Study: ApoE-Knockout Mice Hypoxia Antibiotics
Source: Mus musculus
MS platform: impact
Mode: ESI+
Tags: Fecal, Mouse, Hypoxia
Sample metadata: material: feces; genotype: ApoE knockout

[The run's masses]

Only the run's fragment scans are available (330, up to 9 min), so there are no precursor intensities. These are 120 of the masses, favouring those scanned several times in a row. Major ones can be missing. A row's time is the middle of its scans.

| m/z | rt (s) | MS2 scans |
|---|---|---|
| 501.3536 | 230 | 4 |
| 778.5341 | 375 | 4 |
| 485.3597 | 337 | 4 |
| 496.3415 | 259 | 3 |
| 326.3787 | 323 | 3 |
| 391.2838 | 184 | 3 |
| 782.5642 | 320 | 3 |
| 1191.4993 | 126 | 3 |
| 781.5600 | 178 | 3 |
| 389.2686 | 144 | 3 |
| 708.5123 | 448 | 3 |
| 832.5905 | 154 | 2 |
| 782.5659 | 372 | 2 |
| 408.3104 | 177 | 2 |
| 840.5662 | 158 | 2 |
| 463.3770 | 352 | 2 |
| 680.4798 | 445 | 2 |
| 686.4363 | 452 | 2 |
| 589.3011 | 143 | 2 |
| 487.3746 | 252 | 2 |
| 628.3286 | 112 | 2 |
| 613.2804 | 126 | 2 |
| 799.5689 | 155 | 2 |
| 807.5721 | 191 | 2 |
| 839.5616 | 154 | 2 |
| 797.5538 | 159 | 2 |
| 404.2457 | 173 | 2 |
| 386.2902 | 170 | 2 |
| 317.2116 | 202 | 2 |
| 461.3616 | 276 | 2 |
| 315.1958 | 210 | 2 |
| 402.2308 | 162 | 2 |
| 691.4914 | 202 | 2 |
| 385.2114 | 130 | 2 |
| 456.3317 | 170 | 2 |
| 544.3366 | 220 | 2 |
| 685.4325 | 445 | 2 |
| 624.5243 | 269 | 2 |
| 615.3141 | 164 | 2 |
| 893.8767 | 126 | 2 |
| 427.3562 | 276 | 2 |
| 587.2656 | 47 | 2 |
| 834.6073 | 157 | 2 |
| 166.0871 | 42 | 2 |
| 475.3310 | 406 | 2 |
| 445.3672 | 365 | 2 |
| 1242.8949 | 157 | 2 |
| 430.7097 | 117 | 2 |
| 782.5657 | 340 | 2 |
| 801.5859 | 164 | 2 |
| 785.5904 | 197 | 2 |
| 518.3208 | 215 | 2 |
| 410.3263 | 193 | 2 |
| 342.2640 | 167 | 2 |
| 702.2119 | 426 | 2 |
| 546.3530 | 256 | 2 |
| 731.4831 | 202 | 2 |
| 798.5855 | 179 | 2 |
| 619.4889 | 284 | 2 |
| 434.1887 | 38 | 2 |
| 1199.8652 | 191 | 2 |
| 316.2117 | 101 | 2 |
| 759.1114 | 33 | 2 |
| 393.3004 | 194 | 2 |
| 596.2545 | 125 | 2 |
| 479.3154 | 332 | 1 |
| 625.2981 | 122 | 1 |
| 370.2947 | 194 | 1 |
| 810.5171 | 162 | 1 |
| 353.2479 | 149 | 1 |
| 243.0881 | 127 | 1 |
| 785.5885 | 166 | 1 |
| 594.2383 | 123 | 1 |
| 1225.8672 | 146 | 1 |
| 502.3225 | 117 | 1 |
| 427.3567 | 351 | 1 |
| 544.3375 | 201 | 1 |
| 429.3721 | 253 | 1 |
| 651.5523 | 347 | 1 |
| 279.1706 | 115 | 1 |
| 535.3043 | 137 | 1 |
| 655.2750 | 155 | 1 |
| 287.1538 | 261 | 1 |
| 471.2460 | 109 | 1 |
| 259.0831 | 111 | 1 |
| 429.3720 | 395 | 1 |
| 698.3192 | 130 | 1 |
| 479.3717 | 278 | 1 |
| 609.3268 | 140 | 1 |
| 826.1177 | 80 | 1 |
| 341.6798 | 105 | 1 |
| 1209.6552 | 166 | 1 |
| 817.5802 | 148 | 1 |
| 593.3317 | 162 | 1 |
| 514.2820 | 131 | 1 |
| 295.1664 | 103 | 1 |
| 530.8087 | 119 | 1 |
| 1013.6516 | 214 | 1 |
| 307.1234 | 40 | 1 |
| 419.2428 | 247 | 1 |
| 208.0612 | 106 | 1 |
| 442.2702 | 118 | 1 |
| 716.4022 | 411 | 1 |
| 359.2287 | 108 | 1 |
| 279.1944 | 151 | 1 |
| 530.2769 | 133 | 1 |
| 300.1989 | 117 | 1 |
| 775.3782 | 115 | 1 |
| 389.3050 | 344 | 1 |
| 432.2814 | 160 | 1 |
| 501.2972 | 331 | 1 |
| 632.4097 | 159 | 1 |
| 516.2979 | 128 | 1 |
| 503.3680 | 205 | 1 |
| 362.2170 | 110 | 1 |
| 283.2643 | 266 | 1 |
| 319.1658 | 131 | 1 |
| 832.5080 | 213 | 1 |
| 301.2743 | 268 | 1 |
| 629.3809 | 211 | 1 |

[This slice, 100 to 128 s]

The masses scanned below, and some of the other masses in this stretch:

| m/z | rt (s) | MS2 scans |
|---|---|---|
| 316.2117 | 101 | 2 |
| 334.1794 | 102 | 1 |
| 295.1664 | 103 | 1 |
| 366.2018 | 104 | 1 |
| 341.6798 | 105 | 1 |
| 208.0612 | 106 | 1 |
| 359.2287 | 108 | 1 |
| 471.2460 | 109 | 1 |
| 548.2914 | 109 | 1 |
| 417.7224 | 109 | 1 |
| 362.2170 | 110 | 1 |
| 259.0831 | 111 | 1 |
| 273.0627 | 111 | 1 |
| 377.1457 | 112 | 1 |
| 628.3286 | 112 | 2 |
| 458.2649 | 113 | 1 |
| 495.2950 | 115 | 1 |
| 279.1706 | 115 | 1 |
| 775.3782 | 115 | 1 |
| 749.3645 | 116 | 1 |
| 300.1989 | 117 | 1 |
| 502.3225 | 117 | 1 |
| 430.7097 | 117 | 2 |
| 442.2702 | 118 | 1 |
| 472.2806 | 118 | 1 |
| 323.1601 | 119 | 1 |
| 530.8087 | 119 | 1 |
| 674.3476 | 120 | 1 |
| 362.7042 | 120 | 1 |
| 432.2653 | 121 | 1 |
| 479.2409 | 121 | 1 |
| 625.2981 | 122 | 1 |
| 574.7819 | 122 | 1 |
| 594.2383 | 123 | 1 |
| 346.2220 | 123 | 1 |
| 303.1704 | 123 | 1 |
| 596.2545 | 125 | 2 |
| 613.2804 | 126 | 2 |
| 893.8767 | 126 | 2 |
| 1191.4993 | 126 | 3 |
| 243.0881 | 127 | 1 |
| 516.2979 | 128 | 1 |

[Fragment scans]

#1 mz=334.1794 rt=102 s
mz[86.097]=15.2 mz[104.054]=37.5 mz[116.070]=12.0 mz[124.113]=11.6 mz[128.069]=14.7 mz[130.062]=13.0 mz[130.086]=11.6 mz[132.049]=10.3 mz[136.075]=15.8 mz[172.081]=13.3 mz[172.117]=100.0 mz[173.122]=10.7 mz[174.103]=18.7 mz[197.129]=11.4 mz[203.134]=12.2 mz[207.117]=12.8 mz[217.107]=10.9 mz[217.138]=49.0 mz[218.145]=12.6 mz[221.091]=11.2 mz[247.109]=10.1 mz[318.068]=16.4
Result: Small ions: 124.113 C8H14N+, 116.070 C5H10NO2+, 86.097 C5H12N+. Often a marker: 86.097 (leucine or isoleucine immonium); isomers are possible. No formula scored well. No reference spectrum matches.

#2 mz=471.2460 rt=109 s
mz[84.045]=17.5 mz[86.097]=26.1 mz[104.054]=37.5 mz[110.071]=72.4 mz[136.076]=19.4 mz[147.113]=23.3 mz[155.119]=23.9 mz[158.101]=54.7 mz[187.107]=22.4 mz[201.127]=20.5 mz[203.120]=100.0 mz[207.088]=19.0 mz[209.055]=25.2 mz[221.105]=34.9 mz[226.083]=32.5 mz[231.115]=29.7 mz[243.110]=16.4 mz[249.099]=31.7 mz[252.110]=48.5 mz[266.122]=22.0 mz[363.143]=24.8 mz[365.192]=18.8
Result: Small ions: 86.097 C5H12N+, 84.045 C4H6NO+. Often a marker: 86.097 (leucine or isoleucine immonium), 84.045 (glutamate or glutamine fragment); isomers are possible. No formula scored well. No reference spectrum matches.

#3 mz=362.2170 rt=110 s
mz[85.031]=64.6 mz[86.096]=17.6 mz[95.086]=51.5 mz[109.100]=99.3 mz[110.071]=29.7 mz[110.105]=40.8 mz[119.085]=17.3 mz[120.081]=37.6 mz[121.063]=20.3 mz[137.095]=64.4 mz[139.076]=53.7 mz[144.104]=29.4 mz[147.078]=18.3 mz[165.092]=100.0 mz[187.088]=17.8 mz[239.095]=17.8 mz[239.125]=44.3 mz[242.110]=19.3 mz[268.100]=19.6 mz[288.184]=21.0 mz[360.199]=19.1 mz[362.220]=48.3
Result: Likely the lipid CAR 10:1;O3 (C17H31NO7, [M+H]+). This scan alone may not settle the call.

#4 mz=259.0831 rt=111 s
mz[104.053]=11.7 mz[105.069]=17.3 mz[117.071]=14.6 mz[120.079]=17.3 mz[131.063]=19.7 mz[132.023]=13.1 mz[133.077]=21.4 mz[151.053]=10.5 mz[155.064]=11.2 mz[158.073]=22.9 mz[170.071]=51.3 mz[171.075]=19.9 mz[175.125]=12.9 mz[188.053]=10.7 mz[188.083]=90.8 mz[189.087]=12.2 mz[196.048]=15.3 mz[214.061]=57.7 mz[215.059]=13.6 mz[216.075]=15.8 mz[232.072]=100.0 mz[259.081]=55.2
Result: Neutral losses: HCN to 232.072, CH3NO to 214.061. Ion formula probably C12H11N4O3+. This scan alone may not settle the call.
Ranked candidates for C12H10N4O3 [M+H]+: 11-hydroxylumichrome, Cc1cc2nc3[nH]c(=O)[nH]c(=O)c3nc2cc1CO, p=35%; something else, p=65%

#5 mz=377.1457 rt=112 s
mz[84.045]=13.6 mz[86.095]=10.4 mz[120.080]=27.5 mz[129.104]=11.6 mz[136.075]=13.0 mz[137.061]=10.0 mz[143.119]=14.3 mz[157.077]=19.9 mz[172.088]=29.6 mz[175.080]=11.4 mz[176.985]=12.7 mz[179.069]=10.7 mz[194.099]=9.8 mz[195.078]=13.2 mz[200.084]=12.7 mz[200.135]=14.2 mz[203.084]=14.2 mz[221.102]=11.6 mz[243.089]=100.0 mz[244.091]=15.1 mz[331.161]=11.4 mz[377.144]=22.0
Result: Tentatively Riboflavin, Cc1cc2nc3c(=O)[nH]c(=O)nc-3n(CC(O)C(O)C(O)CO)c2cc1C (C17H20N4O6, [M+H]+). Likely class: Pteridines and derivatives.
Ranked candidates for C17H20N4O6 [M+H]+: Riboflavin, Cc1cc2nc3c(=O)[nH]c(=O)nc-3n(CC(O)C(O)C(O)CO)c2cc1C, p=58%; Cc1ccc2c(nc3c(=O)[nH]c(=O)nc-3n2CC(O)C(O)C(O)CO)c1C, p=8%; Cc1cc2nc3[nH]c(=O)n(CC(O)C(O)C(O)CO)c(=O)c3nc2cc1C, p=3%; something else, p=31%

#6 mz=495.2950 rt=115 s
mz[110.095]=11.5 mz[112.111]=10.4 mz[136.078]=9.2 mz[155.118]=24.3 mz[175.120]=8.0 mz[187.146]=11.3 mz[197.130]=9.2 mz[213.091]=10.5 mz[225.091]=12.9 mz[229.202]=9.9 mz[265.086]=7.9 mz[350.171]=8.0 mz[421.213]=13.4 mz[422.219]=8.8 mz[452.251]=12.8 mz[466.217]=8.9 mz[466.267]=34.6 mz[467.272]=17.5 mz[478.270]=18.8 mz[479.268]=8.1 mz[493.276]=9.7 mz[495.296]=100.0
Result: Neutral losses: NH3 to 478.270. Ion C28H39N4O4+, likely [M+H]+ of C28H38N4O4; structure open.
Ranked candidates for C28H38N4O4 [M+H]+: O=C1CC2NCCCNCCCCN(CCCN1)C(=O)CCc1ccc(O)c(c1)Oc1ccc2cc1 (in silico), p=14%; O=C1CC2NCCCNCCCCN(CCCN1)C(=O)C(Cc1ccc(O)cc1)c1cc2ccc1O (in silico), p=3%; something else, p=83%

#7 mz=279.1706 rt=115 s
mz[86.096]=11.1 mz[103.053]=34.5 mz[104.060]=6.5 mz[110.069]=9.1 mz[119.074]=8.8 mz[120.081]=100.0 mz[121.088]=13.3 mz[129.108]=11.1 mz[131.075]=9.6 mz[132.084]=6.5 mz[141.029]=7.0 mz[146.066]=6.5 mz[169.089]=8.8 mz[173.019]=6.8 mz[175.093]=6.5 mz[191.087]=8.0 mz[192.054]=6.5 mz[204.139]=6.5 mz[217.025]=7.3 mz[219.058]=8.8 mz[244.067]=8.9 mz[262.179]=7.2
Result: [M+H]+ of C15H22N2O3; a weak lead is Phenylalanylisoleucine, CCC(C)C(NC(=O)C(N)Cc1ccccc1)C(=O)O or something close to it. Likely class: Carboxylic acids and derivatives.
Ranked candidates for C15H22N2O3 [M+H]+: Phenylalanylisoleucine, CCC(C)C(NC(=O)C(N)Cc1ccccc1)C(=O)O, p=5%; H-Phe-Leu-OH, CC(C)CC(NC(=O)C(N)Cc1ccccc1)C(=O)O, p=5%; something else, p=90%

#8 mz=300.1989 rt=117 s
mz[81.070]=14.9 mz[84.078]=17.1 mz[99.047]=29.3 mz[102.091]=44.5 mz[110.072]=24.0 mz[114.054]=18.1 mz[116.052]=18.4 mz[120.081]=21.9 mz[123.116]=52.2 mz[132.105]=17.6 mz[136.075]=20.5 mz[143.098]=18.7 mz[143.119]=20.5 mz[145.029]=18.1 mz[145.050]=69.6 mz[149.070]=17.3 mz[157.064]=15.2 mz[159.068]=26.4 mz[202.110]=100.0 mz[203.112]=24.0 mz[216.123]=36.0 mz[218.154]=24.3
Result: Ion formula probably C12H30NO7+. The call may need more than this one scan.

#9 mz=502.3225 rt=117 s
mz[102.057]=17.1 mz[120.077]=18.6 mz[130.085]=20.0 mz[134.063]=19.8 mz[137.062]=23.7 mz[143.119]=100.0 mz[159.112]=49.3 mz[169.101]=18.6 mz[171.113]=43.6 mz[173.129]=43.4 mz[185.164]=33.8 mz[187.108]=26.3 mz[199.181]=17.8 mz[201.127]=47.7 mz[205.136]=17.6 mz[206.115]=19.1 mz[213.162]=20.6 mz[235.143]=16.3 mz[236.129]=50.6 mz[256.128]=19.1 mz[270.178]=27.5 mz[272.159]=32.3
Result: Ion formula probably C23H44N5O7+. This scan alone may not settle the call.

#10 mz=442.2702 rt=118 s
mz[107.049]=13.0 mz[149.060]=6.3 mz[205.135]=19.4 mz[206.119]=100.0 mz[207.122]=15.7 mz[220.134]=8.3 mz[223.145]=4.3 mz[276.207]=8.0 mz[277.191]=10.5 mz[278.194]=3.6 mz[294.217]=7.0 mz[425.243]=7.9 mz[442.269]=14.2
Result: Ion C25H36N3O4+, likely [M+H]+ of C25H35N3O4; structure open. Likely class: Phenols.
Ranked candidates for C25H35N3O4 [M+H]+: NCCCCN(CCCNC(=O)CCc1ccc(O)cc1)C(=O)CCc1ccc(O)cc1 (in silico), p=11%; O=C(CCc1ccc(O)cc1)NCCCCNCCCNC(=O)CCc1ccc(O)cc1 (in silico), p=5%; something else, p=84%

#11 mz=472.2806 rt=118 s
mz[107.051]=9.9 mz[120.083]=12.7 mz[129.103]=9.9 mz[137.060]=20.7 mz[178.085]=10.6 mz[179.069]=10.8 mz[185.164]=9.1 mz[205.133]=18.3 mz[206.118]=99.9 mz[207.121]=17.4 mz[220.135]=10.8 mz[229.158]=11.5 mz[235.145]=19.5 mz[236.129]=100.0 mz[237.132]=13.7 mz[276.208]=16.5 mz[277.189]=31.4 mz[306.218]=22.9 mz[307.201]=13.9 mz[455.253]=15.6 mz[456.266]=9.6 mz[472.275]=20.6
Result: Neutral losses: NH3 to 455.253. Ion formula probably C26H38N3O5+.
Ranked candidates for C26H37N3O5 [M+H]+: COc1cc(CCC(=O)NCCCN(CCCCN)C(=O)CCc2ccc(O)cc2)ccc1O (in silico), p=7%; COc1cc(CCC(=O)NCCCCNCCCNC(=O)CCc2ccc(O)cc2)ccc1O (in silico), p=3%; something else, p=90%

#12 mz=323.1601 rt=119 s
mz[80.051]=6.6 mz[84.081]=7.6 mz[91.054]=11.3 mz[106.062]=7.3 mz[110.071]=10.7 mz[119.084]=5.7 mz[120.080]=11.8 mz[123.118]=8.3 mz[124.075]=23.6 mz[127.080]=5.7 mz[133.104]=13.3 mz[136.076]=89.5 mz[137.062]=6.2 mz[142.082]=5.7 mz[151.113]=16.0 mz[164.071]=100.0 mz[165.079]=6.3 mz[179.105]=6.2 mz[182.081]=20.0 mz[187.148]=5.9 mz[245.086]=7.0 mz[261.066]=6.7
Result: Neutral losses: C8H13NO5 to 120.080. Ion C16H23N2O5+, likely [M+H]+ of C16H22N2O5; structure open. This scan alone may not settle the call.

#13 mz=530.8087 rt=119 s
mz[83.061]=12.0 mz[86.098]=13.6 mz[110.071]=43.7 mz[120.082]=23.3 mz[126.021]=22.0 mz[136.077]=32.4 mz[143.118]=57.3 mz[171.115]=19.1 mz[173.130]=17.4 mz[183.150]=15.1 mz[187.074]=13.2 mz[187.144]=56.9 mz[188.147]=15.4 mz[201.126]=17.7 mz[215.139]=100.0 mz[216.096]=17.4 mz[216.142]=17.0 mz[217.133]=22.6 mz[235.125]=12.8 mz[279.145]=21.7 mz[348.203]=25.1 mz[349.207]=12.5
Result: Small ions: 120.082 C8H10N+, 83.061 C4H7N2+. Often a marker: 120.082 (phenylalanine immonium); isomers are possible. No formula scored well. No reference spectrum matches.

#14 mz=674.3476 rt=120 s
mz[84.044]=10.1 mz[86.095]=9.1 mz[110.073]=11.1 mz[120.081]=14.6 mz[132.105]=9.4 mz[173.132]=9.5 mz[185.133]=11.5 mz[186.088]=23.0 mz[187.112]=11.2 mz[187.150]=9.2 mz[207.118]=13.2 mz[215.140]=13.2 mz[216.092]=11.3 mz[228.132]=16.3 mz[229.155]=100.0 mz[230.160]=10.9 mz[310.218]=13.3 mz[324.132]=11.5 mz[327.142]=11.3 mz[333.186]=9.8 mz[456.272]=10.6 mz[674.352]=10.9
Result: Small ions: 120.081 C8H10N+, 86.095 C5H12N+. No formula scored well. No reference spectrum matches.

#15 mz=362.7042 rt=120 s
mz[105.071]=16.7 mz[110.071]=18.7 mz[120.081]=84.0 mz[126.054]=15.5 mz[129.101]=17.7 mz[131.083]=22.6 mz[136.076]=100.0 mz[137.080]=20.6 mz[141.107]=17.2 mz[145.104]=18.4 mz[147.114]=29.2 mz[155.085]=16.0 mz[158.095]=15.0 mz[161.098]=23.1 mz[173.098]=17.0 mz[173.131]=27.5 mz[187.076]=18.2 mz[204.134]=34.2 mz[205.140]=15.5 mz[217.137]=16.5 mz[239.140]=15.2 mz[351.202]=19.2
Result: Small ions: 120.081 C8H10N+. Often a marker: 120.081 (phenylalanine immonium); isomers are possible. No formula scored well. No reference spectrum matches.

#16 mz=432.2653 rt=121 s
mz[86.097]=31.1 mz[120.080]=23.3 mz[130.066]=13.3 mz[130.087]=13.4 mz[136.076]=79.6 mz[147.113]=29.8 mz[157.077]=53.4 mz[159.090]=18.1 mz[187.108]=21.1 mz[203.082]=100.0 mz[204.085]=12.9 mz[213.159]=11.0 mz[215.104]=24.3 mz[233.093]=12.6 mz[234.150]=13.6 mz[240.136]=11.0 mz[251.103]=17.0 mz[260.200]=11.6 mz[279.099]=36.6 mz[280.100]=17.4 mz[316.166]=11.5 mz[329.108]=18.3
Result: Small ions: 130.066 C9H8N+, 86.097 C5H12N+. Often a marker: 86.097 (leucine or isoleucine immonium); isomers are possible. No formula scored well. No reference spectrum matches.

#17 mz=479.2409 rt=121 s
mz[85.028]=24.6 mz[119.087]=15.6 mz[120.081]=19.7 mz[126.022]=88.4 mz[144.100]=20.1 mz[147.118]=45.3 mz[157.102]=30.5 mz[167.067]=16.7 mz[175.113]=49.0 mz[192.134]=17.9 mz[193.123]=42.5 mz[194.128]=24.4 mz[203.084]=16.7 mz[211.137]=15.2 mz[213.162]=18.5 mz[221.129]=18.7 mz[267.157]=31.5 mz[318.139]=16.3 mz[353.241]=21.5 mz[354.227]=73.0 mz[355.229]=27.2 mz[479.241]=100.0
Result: Small ions: 157.102 C12H13+, 147.118 C11H15+, 120.081 C8H10N+, 119.087 C9H11+. Often a marker: 120.081 (phenylalanine immonium); isomers are possible. No formula scored well. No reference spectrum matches.

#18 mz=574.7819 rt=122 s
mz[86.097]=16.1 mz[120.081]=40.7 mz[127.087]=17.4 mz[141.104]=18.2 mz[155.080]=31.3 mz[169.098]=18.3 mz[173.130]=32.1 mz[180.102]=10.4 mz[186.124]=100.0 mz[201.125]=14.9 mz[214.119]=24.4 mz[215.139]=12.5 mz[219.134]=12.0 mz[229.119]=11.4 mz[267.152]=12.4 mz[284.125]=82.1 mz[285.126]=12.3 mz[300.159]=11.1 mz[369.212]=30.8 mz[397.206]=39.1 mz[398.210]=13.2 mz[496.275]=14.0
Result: Small ions: 141.104 C7H13N2O+, 86.097 C5H12N+. Often a marker: 86.097 (leucine or isoleucine immonium); isomers are possible. No formula scored well. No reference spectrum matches.

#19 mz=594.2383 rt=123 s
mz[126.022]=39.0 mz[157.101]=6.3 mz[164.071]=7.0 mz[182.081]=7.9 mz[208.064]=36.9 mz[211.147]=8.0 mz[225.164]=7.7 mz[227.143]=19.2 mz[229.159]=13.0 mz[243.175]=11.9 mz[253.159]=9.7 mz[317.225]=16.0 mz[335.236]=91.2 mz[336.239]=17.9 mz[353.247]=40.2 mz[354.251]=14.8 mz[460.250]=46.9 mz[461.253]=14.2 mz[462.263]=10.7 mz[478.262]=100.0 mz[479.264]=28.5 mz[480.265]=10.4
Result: Ion C26H44NO10S2+, likely [M+H]+ of C26H43NO10S2; structure open. Likely class: Steroids and steroid derivatives.
Ranked candidates for C26H43NO10S2 [M+H]+: CC(CCC(=O)NCCS(=O)(=O)O)C1CCC2C3C(=O)CC4CC(OS(=O)(=O)O)CCC4(C)C3CC(O)C12C (in silico), p=4%; CC(CCC(=O)NCCS(=O)(=O)O)C1CCC2C3C(OS(=O)(=O)O)CC4CC(=O)CCC4(C)C3CC(O)C12C (in silico), p=3%; CC(CCC(=O)NCCS(=O)(=O)O)C1CCC2C3C(O)CC4CC(=O)CCC4(C)C3CC(OS(=O)(=O)O)C12C (in silico), p=3%; something else, p=90%

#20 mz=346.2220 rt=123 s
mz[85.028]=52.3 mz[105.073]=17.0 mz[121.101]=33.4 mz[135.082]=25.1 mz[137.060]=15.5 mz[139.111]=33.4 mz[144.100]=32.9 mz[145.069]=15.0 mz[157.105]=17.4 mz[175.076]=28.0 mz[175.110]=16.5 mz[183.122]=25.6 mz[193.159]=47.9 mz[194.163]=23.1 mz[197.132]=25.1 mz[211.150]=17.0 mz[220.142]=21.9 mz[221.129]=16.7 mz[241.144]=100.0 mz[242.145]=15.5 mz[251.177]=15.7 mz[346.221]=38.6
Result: Ion formula probably C17H32NO6+. The call may need more than this one scan.

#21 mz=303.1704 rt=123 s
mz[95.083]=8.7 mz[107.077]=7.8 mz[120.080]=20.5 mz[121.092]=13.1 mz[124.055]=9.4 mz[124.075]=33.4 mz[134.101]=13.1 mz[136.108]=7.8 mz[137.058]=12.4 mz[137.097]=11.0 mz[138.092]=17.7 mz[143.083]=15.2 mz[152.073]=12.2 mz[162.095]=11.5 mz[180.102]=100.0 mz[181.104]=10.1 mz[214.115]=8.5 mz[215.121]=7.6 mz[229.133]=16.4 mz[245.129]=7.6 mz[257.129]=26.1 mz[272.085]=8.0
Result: Neutral losses: C2H6O to 257.129. Ion C17H23N2O3+, likely [M+H]+ of C17H22N2O3; structure open.

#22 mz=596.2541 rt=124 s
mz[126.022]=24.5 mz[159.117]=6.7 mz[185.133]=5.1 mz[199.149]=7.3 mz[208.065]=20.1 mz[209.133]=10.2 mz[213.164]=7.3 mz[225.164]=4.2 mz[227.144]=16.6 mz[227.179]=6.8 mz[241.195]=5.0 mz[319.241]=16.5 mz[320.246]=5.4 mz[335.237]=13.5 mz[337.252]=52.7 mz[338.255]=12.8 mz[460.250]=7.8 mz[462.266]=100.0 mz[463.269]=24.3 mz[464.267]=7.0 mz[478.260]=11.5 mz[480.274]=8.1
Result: [M+H]+ of C26H45NO10S2; a weak lead is 3-Sulfocholyltaurine, CC(CCC(=O)NCCS(=O)(=O)O)C1CCC2C3C(O)CC4CC(OS(=O)(=O)O)CCC4(C)C3CC(O)C12C or something close to it. Likely class: Steroids and steroid derivatives.
Ranked candidates for C26H45NO10S2 [M+H]+: 3-Sulfocholyltaurine, CC(CCC(=O)NCCS(=O)(=O)O)C1CCC2C3C(O)CC4CC(OS(=O)(=O)O)CCC4(C)C3CC(O)C12C, p=40%; CC(CCC(=O)NCCS(=O)(=O)O)C1CCC2C3C(OS(=O)(=O)O)CC4CC(O)CCC4(C)C3CC(O)C12C, p=13%; CC(CCC(=O)NCCS(=O)(=O)O)C1CCC2C3C(OS(=O)(=O)O)C(O)C4CC(O)CCC4(C)C3CCC12C, p=6%; something else, p=41%

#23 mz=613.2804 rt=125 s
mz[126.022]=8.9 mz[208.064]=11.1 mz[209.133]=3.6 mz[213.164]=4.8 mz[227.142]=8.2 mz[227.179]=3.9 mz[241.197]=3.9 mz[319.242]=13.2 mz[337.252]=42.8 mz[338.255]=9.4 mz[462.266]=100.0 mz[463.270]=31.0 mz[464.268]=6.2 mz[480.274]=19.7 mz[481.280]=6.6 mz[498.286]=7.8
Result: Elutes with scan 22, and the two masses fit one molecule, C26H45NO10S2, as [M+H]+ there and [M+NH4]+ here. [M+NH4]+ of C26H45NO10S2; a weak lead is 3-Sulfocholyltaurine, CC(CCC(=O)NCCS(=O)(=O)O)C1CCC2C3C(O)CC4CC(OS(=O)(=O)O)CCC4(C)C3CC(O)C12C or something close to it. Likely class: Steroids and steroid derivatives.
Ranked candidates for C26H45NO10S2 [M+NH4]+: 3-Sulfocholyltaurine, CC(CCC(=O)NCCS(=O)(=O)O)C1CCC2C3C(O)CC4CC(OS(=O)(=O)O)CCC4(C)C3CC(O)C12C, p=28%; CC(CCC(=O)NCCS(=O)(=O)O)C1CCC2C3C(OS(=O)(=O)O)CC4CC(O)CCC4(C)C3CC(O)C12C, p=14%; CC(CCC(=O)NCCS(=O)(=O)O)C1CCC2C3C(O)CC4CC(O)CCC4(C)C3CC(OS(=O)(=O)O)C12C (in silico), p=3%; something else, p=55%

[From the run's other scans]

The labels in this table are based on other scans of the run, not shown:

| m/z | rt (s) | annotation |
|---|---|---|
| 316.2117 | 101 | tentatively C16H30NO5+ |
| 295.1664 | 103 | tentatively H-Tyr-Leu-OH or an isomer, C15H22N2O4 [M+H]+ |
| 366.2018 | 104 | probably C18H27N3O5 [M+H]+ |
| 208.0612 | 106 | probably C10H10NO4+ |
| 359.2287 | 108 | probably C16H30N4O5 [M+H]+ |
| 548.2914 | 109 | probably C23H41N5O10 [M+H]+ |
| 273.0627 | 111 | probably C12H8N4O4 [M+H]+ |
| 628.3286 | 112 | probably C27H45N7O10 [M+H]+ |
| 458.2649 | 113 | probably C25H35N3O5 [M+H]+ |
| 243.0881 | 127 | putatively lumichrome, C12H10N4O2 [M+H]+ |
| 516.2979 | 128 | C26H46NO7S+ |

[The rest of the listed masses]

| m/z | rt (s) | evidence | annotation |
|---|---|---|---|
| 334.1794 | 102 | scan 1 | unknown |
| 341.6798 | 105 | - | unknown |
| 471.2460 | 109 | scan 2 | unknown |
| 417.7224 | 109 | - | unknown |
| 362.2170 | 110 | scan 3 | likely CAR 10:1;O3, C17H31NO7 [M+H]+ |
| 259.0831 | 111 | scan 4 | tentatively C12H11N4O3+ |
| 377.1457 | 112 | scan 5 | tentatively Riboflavin, C17H20N4O6 [M+H]+ |
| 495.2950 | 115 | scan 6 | probably C28H38N4O4 [M+H]+ |
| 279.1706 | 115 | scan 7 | tentatively Phenylalanylisoleucine or an isomer, C15H22N2O3 [M+H]+ |
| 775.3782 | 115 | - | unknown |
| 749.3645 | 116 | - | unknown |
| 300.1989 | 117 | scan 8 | tentatively C12H30NO7+ |
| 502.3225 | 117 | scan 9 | tentatively C23H44N5O7+ |
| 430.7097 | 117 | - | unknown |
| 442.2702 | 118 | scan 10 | probably C25H35N3O4 [M+H]+ |
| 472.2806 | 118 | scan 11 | tentatively C26H38N3O5+ |
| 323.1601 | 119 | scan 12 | probably C16H22N2O5 [M+H]+ |
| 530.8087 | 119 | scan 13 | unknown |
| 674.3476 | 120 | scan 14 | unknown |
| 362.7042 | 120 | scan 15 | unknown |
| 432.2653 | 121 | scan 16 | unknown |
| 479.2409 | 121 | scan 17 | unknown |
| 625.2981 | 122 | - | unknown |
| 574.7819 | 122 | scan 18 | unknown |
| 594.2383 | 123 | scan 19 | probably C26H43NO10S2 [M+H]+ |
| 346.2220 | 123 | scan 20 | tentatively C17H32NO6+ |
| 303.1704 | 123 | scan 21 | probably C17H22N2O3 [M+H]+ |
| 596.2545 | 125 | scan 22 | tentatively 3-Sulfocholyltaurine or an isomer, C26H45NO10S2 [M+H]+ |
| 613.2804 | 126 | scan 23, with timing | probably [M+NH4]+ of the molecule that gives 596.2545 (tentatively 3-Sulfocholyltaurine or an isomer) |
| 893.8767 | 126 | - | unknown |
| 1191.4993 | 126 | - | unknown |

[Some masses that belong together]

- At 125 s, 2 masses probably come from one molecule, tentatively 3-Sulfocholyltaurine or an isomer (C26H45NO10S2): 596.2545 [M+H]+ and 613.2804 [M+NH4]+.